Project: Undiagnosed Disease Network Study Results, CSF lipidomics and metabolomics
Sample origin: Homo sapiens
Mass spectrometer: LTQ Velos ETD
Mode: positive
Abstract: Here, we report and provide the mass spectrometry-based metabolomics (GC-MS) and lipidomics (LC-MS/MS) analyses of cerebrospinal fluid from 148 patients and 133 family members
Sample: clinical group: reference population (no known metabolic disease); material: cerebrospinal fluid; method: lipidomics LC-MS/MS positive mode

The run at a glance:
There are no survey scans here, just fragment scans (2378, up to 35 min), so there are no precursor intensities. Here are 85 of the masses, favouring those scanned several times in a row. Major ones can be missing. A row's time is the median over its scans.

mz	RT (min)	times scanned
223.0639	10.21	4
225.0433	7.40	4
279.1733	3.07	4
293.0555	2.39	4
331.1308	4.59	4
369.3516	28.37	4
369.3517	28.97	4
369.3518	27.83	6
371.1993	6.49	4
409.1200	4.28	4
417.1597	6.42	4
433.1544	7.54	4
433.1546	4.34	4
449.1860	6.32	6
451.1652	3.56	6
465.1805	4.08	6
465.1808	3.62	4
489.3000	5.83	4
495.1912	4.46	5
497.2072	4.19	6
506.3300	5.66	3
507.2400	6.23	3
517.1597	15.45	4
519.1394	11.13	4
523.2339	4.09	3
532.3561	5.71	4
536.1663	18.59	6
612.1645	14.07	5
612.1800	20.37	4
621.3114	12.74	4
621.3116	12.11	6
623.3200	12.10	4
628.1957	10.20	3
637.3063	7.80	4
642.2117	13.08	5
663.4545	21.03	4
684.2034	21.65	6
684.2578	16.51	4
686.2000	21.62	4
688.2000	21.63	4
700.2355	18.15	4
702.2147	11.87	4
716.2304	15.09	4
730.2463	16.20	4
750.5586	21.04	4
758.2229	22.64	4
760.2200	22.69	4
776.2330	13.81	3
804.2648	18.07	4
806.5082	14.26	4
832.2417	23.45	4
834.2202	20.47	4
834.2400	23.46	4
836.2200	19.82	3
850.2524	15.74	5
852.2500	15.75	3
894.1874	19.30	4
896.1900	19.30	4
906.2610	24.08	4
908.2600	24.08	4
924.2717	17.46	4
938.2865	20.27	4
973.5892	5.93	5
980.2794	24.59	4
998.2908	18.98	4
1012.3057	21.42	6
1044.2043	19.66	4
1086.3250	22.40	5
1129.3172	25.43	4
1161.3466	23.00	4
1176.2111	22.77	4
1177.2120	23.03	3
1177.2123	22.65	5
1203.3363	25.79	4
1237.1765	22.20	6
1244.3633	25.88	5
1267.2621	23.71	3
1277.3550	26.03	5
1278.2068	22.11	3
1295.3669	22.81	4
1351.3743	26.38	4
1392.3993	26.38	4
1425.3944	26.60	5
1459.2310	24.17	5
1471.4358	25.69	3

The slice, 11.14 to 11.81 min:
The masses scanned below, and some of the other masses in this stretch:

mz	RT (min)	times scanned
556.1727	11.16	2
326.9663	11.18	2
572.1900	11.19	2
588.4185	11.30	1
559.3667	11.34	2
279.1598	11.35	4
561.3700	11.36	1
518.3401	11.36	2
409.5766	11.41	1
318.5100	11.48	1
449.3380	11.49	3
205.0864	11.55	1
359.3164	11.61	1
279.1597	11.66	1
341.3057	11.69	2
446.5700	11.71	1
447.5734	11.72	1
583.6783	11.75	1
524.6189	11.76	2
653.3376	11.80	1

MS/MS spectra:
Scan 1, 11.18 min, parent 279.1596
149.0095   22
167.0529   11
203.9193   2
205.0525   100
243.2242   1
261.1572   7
Ion formula probably C16H23O4+. This scan alone may not settle the call. Some main peaks are unassigned, so the spectrum may be mixed.

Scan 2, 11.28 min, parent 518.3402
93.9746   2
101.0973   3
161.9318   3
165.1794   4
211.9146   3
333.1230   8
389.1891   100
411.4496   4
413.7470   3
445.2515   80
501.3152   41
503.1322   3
Ion formula probably C30H49NO4P+. Another ion of the same compound would help confirm this.
Peak assignments: 501.3152 C30H46O4P+ (NH3 lost); 445.2515 C26H38O4P+ (C4H11N lost); 389.1891 C22H30O4P+

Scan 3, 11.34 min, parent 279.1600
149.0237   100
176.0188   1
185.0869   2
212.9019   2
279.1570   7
Ion C16H23O4+, likely [M+H]+ of C16H22O4; structure open. Likely class: Benzene and substituted derivatives.
Peak assignments: 279.1570 precursor; 149.0237 C8H5O3+
Possible structures for C16H22O4 [M+H]+ (probability): Dibutyl phthalate, CCCCOC(=O)c1ccccc1C(=O)OCCCC 0.34; Octyl hydrogen phthalate, CCCCCCCCOC(=O)c1ccccc1C(=O)O 0.05; Diisobutyl phthalate, CC(C)COC(=O)c1ccccc1C(=O)OCC(C)C 0.05; none of these 0.56

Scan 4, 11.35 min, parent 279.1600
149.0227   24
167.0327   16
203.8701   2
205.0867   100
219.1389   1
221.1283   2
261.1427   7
Tentatively Dibutyl phthalate, CCCCOC(=O)c1ccccc1C(=O)OCCCC or a related isomer (C16H22O4, [M+H]+).
Peak assignments: 205.0867 C12H13O3+ (C4H10O lost); 149.0227 C8H5O3+

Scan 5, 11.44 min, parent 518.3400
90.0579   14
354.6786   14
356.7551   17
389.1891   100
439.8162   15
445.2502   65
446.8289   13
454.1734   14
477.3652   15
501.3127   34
Ion formula probably C30H49NO4P+. Another ion of the same compound would help confirm this.
Peak assignments: 501.3127 C30H46O4P+ (NH3 lost); 445.2502 C26H38O4P+ (C4H11N lost); 389.1891 C22H30O4P+

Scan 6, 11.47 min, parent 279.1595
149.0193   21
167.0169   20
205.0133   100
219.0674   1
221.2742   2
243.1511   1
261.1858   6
Composition C16H23O4+; not identified further. This scan alone may not settle the call. Some main peaks are unassigned, so the spectrum may be mixed.

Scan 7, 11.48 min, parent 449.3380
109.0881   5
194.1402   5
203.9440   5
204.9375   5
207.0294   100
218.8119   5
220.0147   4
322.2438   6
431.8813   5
Ion formula probably C26H45N2O4+. This scan alone may not settle the call. Some main peaks are unassigned, so the spectrum may be mixed.

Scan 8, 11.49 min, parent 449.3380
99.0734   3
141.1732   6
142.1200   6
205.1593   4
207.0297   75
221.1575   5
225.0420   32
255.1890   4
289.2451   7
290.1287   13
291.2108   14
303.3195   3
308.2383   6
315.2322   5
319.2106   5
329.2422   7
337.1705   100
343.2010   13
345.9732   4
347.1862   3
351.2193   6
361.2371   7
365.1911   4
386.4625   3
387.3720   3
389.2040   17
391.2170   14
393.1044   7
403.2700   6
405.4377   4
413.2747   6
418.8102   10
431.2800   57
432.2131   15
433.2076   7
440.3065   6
Ion formula probably C26H45N2O4+. This scan alone may not settle the call. Some main peaks are unassigned, so the spectrum may be mixed.

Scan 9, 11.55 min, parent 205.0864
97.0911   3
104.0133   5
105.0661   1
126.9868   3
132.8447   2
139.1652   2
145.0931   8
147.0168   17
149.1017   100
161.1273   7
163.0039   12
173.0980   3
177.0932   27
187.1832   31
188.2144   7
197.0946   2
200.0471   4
Ion formula probably C12H13O3+. This scan alone may not settle the call. Some main peaks are unassigned, so the spectrum may be mixed.

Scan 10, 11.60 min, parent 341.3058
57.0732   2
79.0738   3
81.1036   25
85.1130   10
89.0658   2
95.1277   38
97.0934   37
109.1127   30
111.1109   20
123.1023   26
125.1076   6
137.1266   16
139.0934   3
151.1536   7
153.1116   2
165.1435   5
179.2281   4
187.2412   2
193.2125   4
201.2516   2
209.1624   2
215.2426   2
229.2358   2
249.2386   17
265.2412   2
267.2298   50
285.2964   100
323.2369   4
Composition C21H41O3+; not identified further. This scan alone may not settle the call.

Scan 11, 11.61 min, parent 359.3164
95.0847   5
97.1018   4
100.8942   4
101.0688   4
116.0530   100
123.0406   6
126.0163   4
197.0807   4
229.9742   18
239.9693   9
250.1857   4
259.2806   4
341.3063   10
Composition C21H43O4+; not identified further.

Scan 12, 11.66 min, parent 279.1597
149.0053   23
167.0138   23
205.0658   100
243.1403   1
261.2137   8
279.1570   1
Composition C16H23O4+; not identified further. This scan alone may not settle the call. Some main peaks are unassigned, so the spectrum may be mixed.

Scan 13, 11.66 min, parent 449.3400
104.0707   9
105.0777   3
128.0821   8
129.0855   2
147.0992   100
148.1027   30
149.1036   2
Ion formula probably C26H45N2O4+. This scan alone may not settle the call. Some main peaks are unassigned, so the spectrum may be mixed.

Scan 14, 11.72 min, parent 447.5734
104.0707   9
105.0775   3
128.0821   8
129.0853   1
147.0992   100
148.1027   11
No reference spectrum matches. No confident formula. Low-mass fragments fit 128.0821 C5H10N3O+, 104.0707 C4H10NO2+.

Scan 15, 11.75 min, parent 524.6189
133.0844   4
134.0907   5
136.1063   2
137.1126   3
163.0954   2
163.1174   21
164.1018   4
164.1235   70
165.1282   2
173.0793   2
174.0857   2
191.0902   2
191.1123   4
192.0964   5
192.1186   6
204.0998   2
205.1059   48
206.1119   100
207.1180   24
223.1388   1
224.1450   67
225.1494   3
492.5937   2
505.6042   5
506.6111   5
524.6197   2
Reads as inorganic or metal-containing ion. This scan alone may not settle the call.

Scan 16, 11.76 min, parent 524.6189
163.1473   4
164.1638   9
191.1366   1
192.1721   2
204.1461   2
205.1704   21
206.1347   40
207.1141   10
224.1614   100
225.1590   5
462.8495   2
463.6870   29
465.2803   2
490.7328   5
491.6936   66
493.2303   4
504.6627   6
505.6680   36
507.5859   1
Reads as inorganic or metal-containing ion. This scan alone may not settle the call.

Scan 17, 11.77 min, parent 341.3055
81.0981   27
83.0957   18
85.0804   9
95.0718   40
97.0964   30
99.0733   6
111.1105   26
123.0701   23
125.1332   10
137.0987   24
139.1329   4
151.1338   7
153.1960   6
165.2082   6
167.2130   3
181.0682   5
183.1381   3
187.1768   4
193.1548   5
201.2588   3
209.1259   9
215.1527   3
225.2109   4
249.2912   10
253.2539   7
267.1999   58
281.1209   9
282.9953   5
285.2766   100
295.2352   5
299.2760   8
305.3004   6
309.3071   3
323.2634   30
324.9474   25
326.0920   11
Ion formula probably C21H41O3+.

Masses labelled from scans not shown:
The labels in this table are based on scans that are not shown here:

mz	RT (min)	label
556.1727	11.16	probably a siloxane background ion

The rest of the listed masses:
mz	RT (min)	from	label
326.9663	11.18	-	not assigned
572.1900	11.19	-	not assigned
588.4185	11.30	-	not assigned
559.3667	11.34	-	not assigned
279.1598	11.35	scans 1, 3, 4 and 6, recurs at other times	tentatively Dibutyl phthalate or an isomer, C16H22O4 [M+H]+, usually a lab contaminant (perhaps background, or a peak's tail)
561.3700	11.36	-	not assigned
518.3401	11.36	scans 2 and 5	tentatively C30H49NO4P+
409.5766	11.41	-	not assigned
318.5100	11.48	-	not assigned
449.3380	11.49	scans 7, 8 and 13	tentatively C26H45N2O4+ (the spectrum may be mixed)
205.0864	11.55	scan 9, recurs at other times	tentatively C12H13O3+ (the spectrum may be mixed) (perhaps background, or a peak's tail)
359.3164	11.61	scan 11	probably C21H43O4+
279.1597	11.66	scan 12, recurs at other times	probably C16H23O4+ (the spectrum may be mixed) (perhaps background, or a peak's tail)
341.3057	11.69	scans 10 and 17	probably C21H41O3+
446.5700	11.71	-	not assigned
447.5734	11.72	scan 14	not assigned
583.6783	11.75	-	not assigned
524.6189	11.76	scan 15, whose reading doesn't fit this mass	not assigned
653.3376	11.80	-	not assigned